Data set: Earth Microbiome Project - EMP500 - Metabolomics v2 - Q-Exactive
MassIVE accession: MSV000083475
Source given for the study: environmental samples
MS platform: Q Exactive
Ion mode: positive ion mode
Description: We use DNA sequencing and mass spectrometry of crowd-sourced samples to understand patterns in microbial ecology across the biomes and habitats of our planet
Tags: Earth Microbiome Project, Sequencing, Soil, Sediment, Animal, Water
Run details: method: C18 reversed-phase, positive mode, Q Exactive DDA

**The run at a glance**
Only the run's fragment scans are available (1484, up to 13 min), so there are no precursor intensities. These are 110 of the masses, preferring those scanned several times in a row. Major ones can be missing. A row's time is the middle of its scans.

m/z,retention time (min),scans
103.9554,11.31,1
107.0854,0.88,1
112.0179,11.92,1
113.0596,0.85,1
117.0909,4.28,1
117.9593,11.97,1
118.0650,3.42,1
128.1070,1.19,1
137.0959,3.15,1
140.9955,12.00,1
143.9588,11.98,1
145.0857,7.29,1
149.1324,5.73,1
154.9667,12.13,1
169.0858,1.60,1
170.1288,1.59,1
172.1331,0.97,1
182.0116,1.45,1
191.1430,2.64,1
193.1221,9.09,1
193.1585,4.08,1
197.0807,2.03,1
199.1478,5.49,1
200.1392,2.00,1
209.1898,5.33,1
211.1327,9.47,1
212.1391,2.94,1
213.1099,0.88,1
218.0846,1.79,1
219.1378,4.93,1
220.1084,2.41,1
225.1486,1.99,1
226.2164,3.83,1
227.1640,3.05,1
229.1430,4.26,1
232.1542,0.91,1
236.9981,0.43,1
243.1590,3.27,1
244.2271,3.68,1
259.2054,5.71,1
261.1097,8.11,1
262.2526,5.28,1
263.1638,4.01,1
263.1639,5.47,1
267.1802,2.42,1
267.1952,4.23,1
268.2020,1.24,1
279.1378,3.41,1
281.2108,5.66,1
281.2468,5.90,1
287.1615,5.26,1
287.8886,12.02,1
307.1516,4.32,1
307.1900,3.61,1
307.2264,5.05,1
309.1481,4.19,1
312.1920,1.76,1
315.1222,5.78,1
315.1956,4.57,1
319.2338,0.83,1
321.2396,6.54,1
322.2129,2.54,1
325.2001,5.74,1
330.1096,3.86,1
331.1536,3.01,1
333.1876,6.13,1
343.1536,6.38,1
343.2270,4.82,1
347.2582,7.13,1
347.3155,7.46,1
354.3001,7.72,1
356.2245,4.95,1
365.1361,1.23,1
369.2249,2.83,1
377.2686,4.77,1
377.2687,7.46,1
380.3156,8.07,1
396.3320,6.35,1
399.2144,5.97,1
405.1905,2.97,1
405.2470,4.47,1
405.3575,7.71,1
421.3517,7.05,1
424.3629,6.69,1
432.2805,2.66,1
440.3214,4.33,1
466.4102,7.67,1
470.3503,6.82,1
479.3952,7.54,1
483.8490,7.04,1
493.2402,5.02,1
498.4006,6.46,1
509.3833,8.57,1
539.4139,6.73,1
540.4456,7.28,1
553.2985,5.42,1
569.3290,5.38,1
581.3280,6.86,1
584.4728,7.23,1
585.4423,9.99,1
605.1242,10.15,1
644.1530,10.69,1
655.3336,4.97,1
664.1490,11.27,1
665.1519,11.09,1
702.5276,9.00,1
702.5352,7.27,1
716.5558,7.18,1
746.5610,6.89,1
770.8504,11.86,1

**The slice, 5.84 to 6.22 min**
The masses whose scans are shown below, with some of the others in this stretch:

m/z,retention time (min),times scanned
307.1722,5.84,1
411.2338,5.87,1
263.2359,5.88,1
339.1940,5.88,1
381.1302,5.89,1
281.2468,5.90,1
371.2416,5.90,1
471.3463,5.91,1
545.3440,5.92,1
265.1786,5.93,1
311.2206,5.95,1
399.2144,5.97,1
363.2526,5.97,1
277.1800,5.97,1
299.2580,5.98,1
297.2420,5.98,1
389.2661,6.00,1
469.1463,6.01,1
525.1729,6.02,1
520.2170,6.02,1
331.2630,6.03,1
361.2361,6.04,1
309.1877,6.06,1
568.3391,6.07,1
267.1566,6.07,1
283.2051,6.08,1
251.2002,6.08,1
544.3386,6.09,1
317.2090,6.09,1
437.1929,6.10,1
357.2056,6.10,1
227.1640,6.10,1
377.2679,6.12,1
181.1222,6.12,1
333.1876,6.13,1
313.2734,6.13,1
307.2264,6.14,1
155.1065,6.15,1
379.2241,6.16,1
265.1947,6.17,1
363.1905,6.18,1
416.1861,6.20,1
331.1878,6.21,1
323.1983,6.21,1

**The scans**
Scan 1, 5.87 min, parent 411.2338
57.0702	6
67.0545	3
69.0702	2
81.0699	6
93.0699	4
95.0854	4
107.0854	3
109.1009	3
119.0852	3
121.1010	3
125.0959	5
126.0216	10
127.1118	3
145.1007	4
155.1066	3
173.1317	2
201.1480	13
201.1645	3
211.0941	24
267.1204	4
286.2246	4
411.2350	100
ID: Ion formula probably C20H36NaO7+.
Peak formulas, by exact mass:
- 411.2350 = C20H36NaO7+ (precursor)
- 267.1204 = C12H20NaO5+
- 211.0941 = C9H16NaO4+
- 201.1645 = C15H21+
- 201.1480 = C11H21O3+
- 173.1317 = C13H17+
- 155.1066 = C9H15O2+
- 145.1007 = C11H13+
- 127.1118 = C8H15O+
- 125.0959 = C8H13O+
- 121.1010 = C9H13+
- 119.0852 = C9H11+
- 109.1009 = C8H13+
- 107.0854 = C8H11+
- 95.0854 = C7H11+
- 93.0699 = C7H9+
- 81.0699 = C6H9+
- 69.0702 = C5H9+
- 67.0545 = C5H7+
- 57.0702 = C4H9+

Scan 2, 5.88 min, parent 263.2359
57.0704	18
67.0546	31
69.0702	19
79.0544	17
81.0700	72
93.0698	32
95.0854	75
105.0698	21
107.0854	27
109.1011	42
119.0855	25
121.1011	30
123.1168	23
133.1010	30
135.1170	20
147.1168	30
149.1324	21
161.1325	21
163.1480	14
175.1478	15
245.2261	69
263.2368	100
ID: Composition C18H31O+; not identified further. Confidence 1.00. Class: Fatty Acyls.
Peak formulas, by exact mass:
- 263.2368 = C18H31O+ (precursor)
- 245.2261 = C18H29+
- 175.1478 = C13H19+
- 163.1480 = C12H19+
- 161.1325 = C12H17+
- 149.1324 = C11H17+
- 147.1168 = C11H15+
- 135.1170 = C10H15+
- 133.1010 = C10H13+
- 123.1168 = C9H15+
- 121.1011 = C9H13+
- 119.0855 = C9H11+
- 109.1011 = C8H13+
- 107.0854 = C8H11+
- 105.0698 = C8H9+
- 95.0854 = C7H11+
- 93.0698 = C7H9+
- 81.0700 = C6H9+
- 79.0544 = C6H7+
- 69.0702 = C5H9+
- 67.0546 = C5H7+
- 57.0704 = C4H9+

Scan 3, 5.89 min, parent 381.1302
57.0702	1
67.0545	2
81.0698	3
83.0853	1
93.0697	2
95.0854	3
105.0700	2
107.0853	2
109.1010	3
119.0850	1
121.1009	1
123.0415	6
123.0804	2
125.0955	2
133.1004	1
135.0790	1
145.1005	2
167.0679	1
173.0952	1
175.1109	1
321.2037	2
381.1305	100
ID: Ion formula probably C20H22NaO6+. Confidence 0.80.
Peak formulas, by exact mass:
- 381.1305 = C20H22NaO6+ (precursor)
- 175.1109 = C12H15O+
- 173.0952 = C12H13O+
- 167.0679 = C7H12NaO3+
- 145.1005 = C11H13+
- 133.1004 = C10H13+
- 125.0955 = C8H13O+
- 123.0804 = C8H11O+
- 123.0415 = C5H8NaO2+
- 121.1009 = C9H13+
- 119.0850 = C9H11+
- 109.1010 = C8H13+
- 107.0853 = C8H11+
- 105.0700 = C8H9+
- 95.0854 = C7H11+
- 93.0697 = C7H9+
- 83.0853 = C6H11+
- 81.0698 = C6H9+
- 67.0545 = C5H7+
- 57.0702 = C4H9+

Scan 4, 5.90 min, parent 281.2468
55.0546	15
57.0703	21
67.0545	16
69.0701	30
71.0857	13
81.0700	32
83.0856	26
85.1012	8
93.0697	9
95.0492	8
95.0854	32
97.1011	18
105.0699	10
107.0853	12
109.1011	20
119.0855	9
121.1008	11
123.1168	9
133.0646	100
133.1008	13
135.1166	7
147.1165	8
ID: Composition C18H33O2+; not identified further. Confidence 1.00.
Peak formulas, by exact mass:
- 147.1165 = C11H15+
- 135.1166 = C10H15+
- 133.1008 = C10H13+
- 123.1168 = C9H15+
- 121.1008 = C9H13+
- 119.0855 = C9H11+
- 109.1011 = C8H13+
- 107.0853 = C8H11+
- 105.0699 = C8H9+
- 97.1011 = C7H13+
- 95.0854 = C7H11+
- 95.0492 = C6H7O+
- 93.0697 = C7H9+
- 85.1012 = C6H13+
- 83.0856 = C6H11+
- 81.0700 = C6H9+
- 71.0857 = C5H11+
- 69.0701 = C5H9+
- 67.0545 = C5H7+
- 57.0703 = C4H9+
- 55.0546 = C4H7+

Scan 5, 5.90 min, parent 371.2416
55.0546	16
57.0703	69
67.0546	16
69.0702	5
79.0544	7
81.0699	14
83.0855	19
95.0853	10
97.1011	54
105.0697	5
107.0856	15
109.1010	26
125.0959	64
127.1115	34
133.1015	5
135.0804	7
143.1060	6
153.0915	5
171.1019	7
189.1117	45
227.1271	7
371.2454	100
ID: Candidate ion formulas, none certain: C20H35O6+ 0.51. If right, neutral C20H34O6, [M+H]+. Assuming C20H35O6+: fragments: 227.1271 C12H19O4+, 189.1117 C9H17O4+, 171.1019 C9H15O3+, 153.0915 C9H13O2+, 143.1060 C8H15O2+, 135.0804 C9H11O+, 133.1015 C10H13+, 127.1115 C8H15O+, 125.0959 C8H13O+, 109.1010 C8H13+, 107.0856 C8H11+, 105.0697 C8H9+, 97.1011 C7H13+, 95.0853 C7H11+, 83.0855 C6H11+, 81.0699 C6H9+, 79.0544 C6H7+, 69.0702 C5H9+, 67.0546 C5H7+, 57.0703 C4H9+, 55.0546 C4H7+.

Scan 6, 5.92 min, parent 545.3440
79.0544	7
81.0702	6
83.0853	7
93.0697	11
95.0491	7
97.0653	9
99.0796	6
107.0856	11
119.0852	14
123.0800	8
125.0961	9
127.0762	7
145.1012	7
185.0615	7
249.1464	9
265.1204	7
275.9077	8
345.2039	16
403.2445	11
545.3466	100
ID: Ion formula probably C30H50NaO7+. This ion alone may not settle the call. Confidence 0.69.
Peak formulas, by exact mass:
- 545.3466 = C30H50NaO7+ (precursor)
- 403.2445 = C22H36NaO5+
- 345.2039 = C19H30NaO4+
- 249.1464 = C13H22NaO3+
- 145.1012 = C11H13+
- 127.0762 = C7H11O2+
- 125.0961 = C8H13O+
- 123.0800 = C8H11O+
- 119.0852 = C9H11+
- 107.0856 = C8H11+
- 99.0796 = C6H11O+
- 97.0653 = C6H9O+
- 95.0491 = C6H7O+
- 93.0697 = C7H9+
- 83.0853 = C6H11+
- 81.0702 = C6H9+
- 79.0544 = C6H7+

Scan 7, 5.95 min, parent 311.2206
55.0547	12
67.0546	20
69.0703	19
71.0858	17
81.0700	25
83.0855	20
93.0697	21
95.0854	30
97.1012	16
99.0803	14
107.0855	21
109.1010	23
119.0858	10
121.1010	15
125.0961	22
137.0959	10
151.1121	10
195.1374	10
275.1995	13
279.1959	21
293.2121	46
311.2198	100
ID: Composition C18H31O4+; not identified further. Confidence 1.00.
Peak formulas, by exact mass:
- 311.2198 = C18H31O4+ (precursor)
- 279.1959 = C17H27O3+
- 275.1995 = C18H27O2+
- 195.1374 = C12H19O2+
- 151.1121 = C10H15O+
- 137.0959 = C9H13O+
- 125.0961 = C8H13O+
- 121.1010 = C9H13+
- 119.0858 = C9H11+
- 109.1010 = C8H13+
- 107.0855 = C8H11+
- 99.0803 = C6H11O+
- 97.1012 = C7H13+
- 95.0854 = C7H11+
- 93.0697 = C7H9+
- 83.0855 = C6H11+
- 81.0700 = C6H9+
- 71.0858 = C5H11+
- 69.0703 = C5H9+
- 67.0546 = C5H7+
- 55.0547 = C4H7+

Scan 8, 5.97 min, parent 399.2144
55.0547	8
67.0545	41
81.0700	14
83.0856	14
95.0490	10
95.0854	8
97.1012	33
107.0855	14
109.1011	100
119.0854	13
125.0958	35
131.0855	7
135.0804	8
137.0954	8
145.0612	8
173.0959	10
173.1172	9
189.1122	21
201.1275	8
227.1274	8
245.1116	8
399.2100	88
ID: Candidate ion formulas, none certain: C22H32NaO5+ 0.08. By mass alone: 173.1172 C9H17O3+, 145.0612 C5H9N2O3+, 135.0804 C9H11O+, 131.0855 C10H11+, 125.0958 C8H13O+, 119.0854 C9H11+, 109.1011 C8H13+, 107.0855 C8H11+, 97.1012 C7H13+, 95.0854 C7H11+, 95.0490 C6H7O+, 83.0856 C6H11+, 81.0700 C6H9+, 67.0545 C5H7+, 55.0547 C4H7+.

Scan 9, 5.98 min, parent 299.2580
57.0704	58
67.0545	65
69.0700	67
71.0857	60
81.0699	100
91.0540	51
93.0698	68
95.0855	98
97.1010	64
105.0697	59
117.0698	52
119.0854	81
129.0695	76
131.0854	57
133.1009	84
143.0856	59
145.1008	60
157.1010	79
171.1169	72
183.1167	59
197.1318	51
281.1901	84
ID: Ion formula probably C18H35O3+. Confidence 0.70.
Peak formulas, by exact mass:
- 145.1008 = C11H13+
- 133.1009 = C10H13+
- 131.0854 = C10H11+
- 119.0854 = C9H11+
- 117.0698 = C9H9+
- 105.0697 = C8H9+
- 97.1010 = C7H13+
- 95.0855 = C7H11+
- 93.0698 = C7H9+
- 91.0540 = C7H7+
- 81.0699 = C6H9+
- 71.0857 = C5H11+
- 69.0700 = C5H9+
- 67.0545 = C5H7+
- 57.0704 = C4H9+

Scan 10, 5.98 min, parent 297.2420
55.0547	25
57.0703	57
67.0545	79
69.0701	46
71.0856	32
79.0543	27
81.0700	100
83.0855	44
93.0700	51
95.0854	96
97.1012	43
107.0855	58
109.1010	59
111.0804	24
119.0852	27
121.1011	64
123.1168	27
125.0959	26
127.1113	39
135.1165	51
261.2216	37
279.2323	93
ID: A weak lead: FA 18:1;O2, C18H34O4, [M+H-H2O]+. Confidence 0.54.
Peak formulas, by exact mass:
- 279.2323 = C18H31O2+
- 261.2216 = C18H29O+
- 135.1165 = C10H15+
- 127.1113 = C8H15O+
- 125.0959 = C8H13O+
- 123.1168 = C9H15+
- 121.1011 = C9H13+
- 119.0852 = C9H11+
- 111.0804 = C7H11O+
- 109.1010 = C8H13+
- 107.0855 = C8H11+
- 97.1012 = C7H13+
- 95.0854 = C7H11+
- 93.0700 = C7H9+
- 83.0855 = C6H11+
- 81.0700 = C6H9+
- 79.0543 = C6H7+
- 71.0856 = C5H11+
- 69.0701 = C5H9+
- 67.0545 = C5H7+
- 57.0703 = C4H9+
- 55.0547 = C4H7+

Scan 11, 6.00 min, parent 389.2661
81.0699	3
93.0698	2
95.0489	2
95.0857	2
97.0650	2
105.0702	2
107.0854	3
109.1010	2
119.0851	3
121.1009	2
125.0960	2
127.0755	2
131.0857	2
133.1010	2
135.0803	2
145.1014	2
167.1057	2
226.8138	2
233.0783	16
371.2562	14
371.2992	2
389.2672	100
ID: Ion formula probably C22H38NaO4+. Confidence 0.72.
Peak formulas, by exact mass:
- 389.2672 = C22H38NaO4+ (precursor)
- 371.2562 = C22H36NaO3+
- 233.0783 = C11H14NaO4+
- 167.1057 = C10H15O2+
- 145.1014 = C11H13+
- 135.0803 = C9H11O+
- 133.1010 = C10H13+
- 131.0857 = C10H11+
- 127.0755 = C7H11O2+
- 125.0960 = C8H13O+
- 121.1009 = C9H13+
- 119.0851 = C9H11+
- 109.1010 = C8H13+
- 107.0854 = C8H11+
- 105.0702 = C8H9+
- 97.0650 = C6H9O+
- 95.0857 = C7H11+
- 95.0489 = C6H7O+
- 93.0698 = C7H9+
- 81.0699 = C6H9+

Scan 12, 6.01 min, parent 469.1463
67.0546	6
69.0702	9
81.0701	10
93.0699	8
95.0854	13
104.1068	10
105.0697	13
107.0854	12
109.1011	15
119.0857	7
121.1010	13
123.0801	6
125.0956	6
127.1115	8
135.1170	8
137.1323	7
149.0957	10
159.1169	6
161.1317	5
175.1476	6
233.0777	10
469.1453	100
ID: Ion formula probably C23H26NaO9+. Confidence 0.55.
Peak formulas, by exact mass:
- 469.1453 = C23H26NaO9+ (precursor)
- 233.0777 = C11H14NaO4+
- 175.1476 = C13H19+
- 161.1317 = C12H17+
- 159.1169 = C12H15+
- 149.0957 = C10H13O+
- 137.1323 = C10H17+
- 135.1170 = C10H15+
- 127.1115 = C8H15O+
- 125.0956 = C8H13O+
- 123.0801 = C8H11O+
- 121.1010 = C9H13+
- 119.0857 = C9H11+
- 109.1011 = C8H13+
- 107.0854 = C8H11+
- 105.0697 = C8H9+
- 95.0854 = C7H11+
- 93.0699 = C7H9+
- 81.0701 = C6H9+
- 69.0702 = C5H9+
- 67.0546 = C5H7+

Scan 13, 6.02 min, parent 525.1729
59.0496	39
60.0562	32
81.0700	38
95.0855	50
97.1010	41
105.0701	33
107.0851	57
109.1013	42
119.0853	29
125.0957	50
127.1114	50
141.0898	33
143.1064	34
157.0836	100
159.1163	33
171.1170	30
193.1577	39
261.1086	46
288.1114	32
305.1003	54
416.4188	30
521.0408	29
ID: By mass alone: 171.1170 C13H15+, 159.1163 C12H15+, 143.1064 C8H15O2+, 127.1114 C8H15O+, 125.0957 C8H13O+, 119.0853 C9H11+, 109.1013 C8H13+, 107.0851 C8H11+, 105.0701 C8H9+, 97.1010 C7H13+, 95.0855 C7H11+, 81.0700 C6H9+, 59.0496 C3H7O+.

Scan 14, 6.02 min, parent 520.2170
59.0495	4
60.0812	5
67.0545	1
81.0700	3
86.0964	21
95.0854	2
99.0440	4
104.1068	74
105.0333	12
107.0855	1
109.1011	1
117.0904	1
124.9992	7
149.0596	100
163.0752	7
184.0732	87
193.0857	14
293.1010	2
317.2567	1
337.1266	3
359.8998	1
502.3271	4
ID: Candidate ion formulas, none certain: C26H34NO10+ 0.82. Assuming C26H34NO10+: assigned ions: 193.0857 C11H13O3+, 163.0752 C10H11O2+, 149.0596 C9H9O2+, 105.0333 C7H5O+, 99.0440 C5H7O2+.

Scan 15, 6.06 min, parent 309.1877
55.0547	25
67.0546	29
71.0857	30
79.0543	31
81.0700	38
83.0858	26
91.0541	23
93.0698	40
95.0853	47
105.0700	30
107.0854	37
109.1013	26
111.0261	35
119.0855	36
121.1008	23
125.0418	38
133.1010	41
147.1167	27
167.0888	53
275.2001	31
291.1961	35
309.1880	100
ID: Ion formula probably C18H29O2S+. Confidence 0.63.
Peak formulas, by exact mass:
- 309.1880 = C18H29O2S+ (precursor)
- 275.2001 = C18H27O2+
- 167.0888 = C10H15S+
- 147.1167 = C11H15+
- 133.1010 = C10H13+
- 125.0418 = C7H9S+
- 121.1008 = C9H13+
- 119.0855 = C9H11+
- 111.0261 = C6H7S+
- 109.1013 = C8H13+
- 107.0854 = C8H11+
- 105.0700 = C8H9+
- 95.0853 = C7H11+
- 93.0698 = C7H9+
- 91.0541 = C7H7+
- 83.0858 = C6H11+
- 81.0700 = C6H9+
- 79.0543 = C6H7+
- 71.0857 = C5H11+
- 67.0546 = C5H7+
- 55.0547 = C4H7+

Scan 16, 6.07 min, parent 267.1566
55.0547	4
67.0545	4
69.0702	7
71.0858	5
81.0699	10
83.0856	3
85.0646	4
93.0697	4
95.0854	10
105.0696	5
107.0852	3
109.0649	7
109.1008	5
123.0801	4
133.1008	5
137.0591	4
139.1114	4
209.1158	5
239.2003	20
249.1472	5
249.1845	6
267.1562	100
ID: Composition C13H24NaO4+; not identified further. Confidence 0.98. Class: Fatty Acyls. This ion alone may not settle the call.
Peak formulas, by exact mass:
- 267.1562 = C13H24NaO4+ (precursor)
- 139.1114 = C9H15O+
- 137.0591 = C8H9O2+
- 133.1008 = C10H13+
- 123.0801 = C8H11O+
- 109.1008 = C8H13+
- 109.0649 = C7H9O+
- 107.0852 = C8H11+
- 105.0696 = C8H9+
- 95.0854 = C7H11+
- 93.0697 = C7H9+
- 85.0646 = C5H9O+
- 83.0856 = C6H11+
- 81.0699 = C6H9+
- 71.0858 = C5H11+
- 69.0702 = C5H9+
- 67.0545 = C5H7+
- 55.0547 = C4H7+

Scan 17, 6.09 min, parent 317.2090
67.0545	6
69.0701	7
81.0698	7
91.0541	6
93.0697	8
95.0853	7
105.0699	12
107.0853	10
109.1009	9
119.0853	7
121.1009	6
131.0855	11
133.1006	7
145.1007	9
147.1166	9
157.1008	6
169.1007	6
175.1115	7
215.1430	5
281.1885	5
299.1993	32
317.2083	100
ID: Ion formula probably C18H30NaO3+. Confidence 0.55.
Peak formulas, by exact mass:
- 317.2083 = C18H30NaO3+ (precursor)
- 215.1430 = C15H19O+
- 175.1115 = C12H15O+
- 169.1007 = C13H13+
- 157.1008 = C12H13+
- 147.1166 = C11H15+
- 145.1007 = C11H13+
- 133.1006 = C10H13+
- 131.0855 = C10H11+
- 121.1009 = C9H13+
- 119.0853 = C9H11+
- 109.1009 = C8H13+
- 107.0853 = C8H11+
- 105.0699 = C8H9+
- 95.0853 = C7H11+
- 93.0697 = C7H9+
- 91.0541 = C7H7+
- 81.0698 = C6H9+
- 69.0701 = C5H9+
- 67.0545 = C5H7+

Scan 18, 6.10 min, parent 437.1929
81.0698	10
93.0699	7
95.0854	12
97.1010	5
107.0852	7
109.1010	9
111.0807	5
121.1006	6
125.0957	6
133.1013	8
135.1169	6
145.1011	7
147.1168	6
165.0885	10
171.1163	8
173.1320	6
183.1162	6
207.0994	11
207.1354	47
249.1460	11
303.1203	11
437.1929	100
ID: Ion formula probably C24H30NaO6+. Confidence 0.80.
Peak formulas, by exact mass:
- 437.1929 = C24H30NaO6+ (precursor)
- 303.1203 = C15H20NaO5+
- 249.1460 = C13H22NaO3+
- 207.1354 = C11H20NaO2+
- 207.0994 = C10H16NaO3+
- 183.1162 = C14H15+
- 173.1320 = C13H17+
- 171.1163 = C13H15+
- 165.0885 = C8H14NaO2+
- 147.1168 = C11H15+
- 145.1011 = C11H13+
- 135.1169 = C10H15+
- 133.1013 = C10H13+
- 125.0957 = C8H13O+
- 121.1006 = C9H13+
- 111.0807 = C7H11O+
- 109.1010 = C8H13+
- 107.0852 = C8H11+
- 97.1010 = C7H13+
- 95.0854 = C7H11+
- 93.0699 = C7H9+
- 81.0698 = C6H9+

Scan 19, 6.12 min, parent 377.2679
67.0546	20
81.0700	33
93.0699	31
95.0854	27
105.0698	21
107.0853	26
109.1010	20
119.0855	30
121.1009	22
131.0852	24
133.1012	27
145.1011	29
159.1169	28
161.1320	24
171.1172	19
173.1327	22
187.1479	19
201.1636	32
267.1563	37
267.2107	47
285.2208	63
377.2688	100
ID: Ion formula probably C23H37O4+. Confidence 0.84.
Peak formulas, by exact mass:
- 377.2688 = C23H37O4+ (precursor)
- 285.2208 = C20H29O+
- 267.2107 = C20H27+
- 201.1636 = C15H21+
- 187.1479 = C14H19+
- 173.1327 = C13H17+
- 171.1172 = C13H15+
- 161.1320 = C12H17+
- 159.1169 = C12H15+
- 145.1011 = C11H13+
- 133.1012 = C10H13+
- 131.0852 = C10H11+
- 121.1009 = C9H13+
- 119.0855 = C9H11+
- 109.1010 = C8H13+
- 107.0853 = C8H11+
- 105.0698 = C8H9+
- 95.0854 = C7H11+
- 93.0699 = C7H9+
- 81.0700 = C6H9+
- 67.0546 = C5H7+

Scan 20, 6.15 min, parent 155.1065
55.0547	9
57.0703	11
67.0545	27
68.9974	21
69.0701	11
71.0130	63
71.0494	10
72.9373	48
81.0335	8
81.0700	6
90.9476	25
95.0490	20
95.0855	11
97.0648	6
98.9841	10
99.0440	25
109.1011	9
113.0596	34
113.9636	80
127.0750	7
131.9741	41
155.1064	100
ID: Likely formula C9H14O2 ([M+H]+, ion C9H15O2+). Confidence 0.95.
Peak formulas, by exact mass:
- 155.1064 = C9H15O2+ (precursor)
- 127.0750 = C7H11O2+
- 113.0596 = C6H9O2+
- 109.1011 = C8H13+
- 99.0440 = C5H7O2+
- 97.0648 = C6H9O+
- 95.0855 = C7H11+
- 95.0490 = C6H7O+
- 81.0700 = C6H9+
- 81.0335 = C5H5O+
- 71.0494 = C4H7O+
- 71.0130 = C3H3O2+
- 69.0701 = C5H9+
- 68.9974 = C3HO2+
- 67.0545 = C5H7+
- 57.0703 = C4H9+
- 55.0547 = C4H7+

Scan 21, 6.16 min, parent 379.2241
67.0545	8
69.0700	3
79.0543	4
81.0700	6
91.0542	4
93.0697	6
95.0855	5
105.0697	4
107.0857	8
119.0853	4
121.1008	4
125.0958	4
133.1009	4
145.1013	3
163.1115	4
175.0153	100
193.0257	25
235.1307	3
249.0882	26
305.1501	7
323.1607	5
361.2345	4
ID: Ion formula probably C23H32NaO3+. This ion alone may not settle the call. Confidence 0.61.
Peak formulas, by exact mass:
- 323.1607 = C19H24NaO3+
- 305.1501 = C19H22NaO2+
- 249.0882 = C15H14NaO2+
- 193.0257 = C11H6NaO2+
- 125.0958 = C8H13O+
- 119.0853 = C9H11+
- 107.0857 = C8H11+
- 105.0697 = C8H9+
- 95.0855 = C7H11+
- 93.0697 = C7H9+
- 91.0542 = C7H7+
- 81.0700 = C6H9+
- 79.0543 = C6H7+
- 67.0545 = C5H7+

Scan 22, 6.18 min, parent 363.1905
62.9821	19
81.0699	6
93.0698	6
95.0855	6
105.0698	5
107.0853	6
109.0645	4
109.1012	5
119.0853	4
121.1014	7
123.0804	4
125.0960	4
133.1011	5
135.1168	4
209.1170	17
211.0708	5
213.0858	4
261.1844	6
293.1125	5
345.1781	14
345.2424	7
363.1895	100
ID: Ion formula probably C19H27N2O5+. A better scan would help confirm this. Confidence 0.73.
Peak formulas, by exact mass:
- 363.1895 = C19H27N2O5+ (precursor)
- 293.1125 = C14H17N2O5+
- 261.1844 = C17H25O2+
- 213.0858 = C9H13N2O4+
- 211.0708 = C9H11N2O4+
- 209.1170 = C12H17O3+
- 135.1168 = C10H15+
- 133.1011 = C10H13+
- 125.0960 = C8H13O+
- 123.0804 = C8H11O+
- 121.1014 = C9H13+
- 119.0853 = C9H11+
- 109.1012 = C8H13+
- 109.0645 = C7H9O+
- 107.0853 = C8H11+
- 105.0698 = C8H9+
- 95.0855 = C7H11+
- 93.0698 = C7H9+
- 81.0699 = C6H9+

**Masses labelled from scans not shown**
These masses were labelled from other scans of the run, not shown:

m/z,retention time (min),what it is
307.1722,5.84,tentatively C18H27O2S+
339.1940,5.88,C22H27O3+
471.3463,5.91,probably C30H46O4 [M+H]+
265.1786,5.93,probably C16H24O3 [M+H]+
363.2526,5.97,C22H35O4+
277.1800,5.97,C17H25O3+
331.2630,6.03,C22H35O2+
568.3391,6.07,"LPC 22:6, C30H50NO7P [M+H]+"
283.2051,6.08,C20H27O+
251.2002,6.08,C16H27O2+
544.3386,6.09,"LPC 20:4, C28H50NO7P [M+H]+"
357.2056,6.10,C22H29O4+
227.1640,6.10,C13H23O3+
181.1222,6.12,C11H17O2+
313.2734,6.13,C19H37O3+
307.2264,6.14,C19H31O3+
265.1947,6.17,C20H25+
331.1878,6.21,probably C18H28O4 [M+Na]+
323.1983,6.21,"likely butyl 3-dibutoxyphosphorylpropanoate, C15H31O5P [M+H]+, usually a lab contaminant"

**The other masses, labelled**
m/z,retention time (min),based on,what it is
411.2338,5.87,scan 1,tentatively C20H36NaO7+
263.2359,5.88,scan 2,C18H31O+
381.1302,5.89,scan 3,tentatively C20H22NaO6+
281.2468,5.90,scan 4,C18H33O2+
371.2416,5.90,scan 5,not assigned
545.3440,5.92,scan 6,tentatively C30H50NaO7+
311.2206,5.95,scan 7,C18H31O4+
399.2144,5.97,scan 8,not assigned
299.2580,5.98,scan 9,tentatively C18H35O3+
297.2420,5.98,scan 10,"tentatively FA 18:1;O2, C18H34O4 [M+H-H2O]+"
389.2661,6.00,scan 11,tentatively C22H38NaO4+
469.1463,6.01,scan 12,tentatively C23H26NaO9+
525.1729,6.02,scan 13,not assigned
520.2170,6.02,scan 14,not assigned
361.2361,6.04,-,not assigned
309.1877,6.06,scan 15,tentatively C18H29O2S+
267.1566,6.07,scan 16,probably C13H24NaO4+
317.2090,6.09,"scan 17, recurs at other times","tentatively C18H30NaO3+ (perhaps background, or a peak's tail)"
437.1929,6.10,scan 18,tentatively C24H30NaO6+
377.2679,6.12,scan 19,tentatively C23H37O4+
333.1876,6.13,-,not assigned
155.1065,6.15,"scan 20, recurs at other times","probably C9H14O2 [M+H]+ (perhaps background, or a peak's tail)"
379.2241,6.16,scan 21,tentatively C23H32NaO3+
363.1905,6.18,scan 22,tentatively C19H27N2O5+
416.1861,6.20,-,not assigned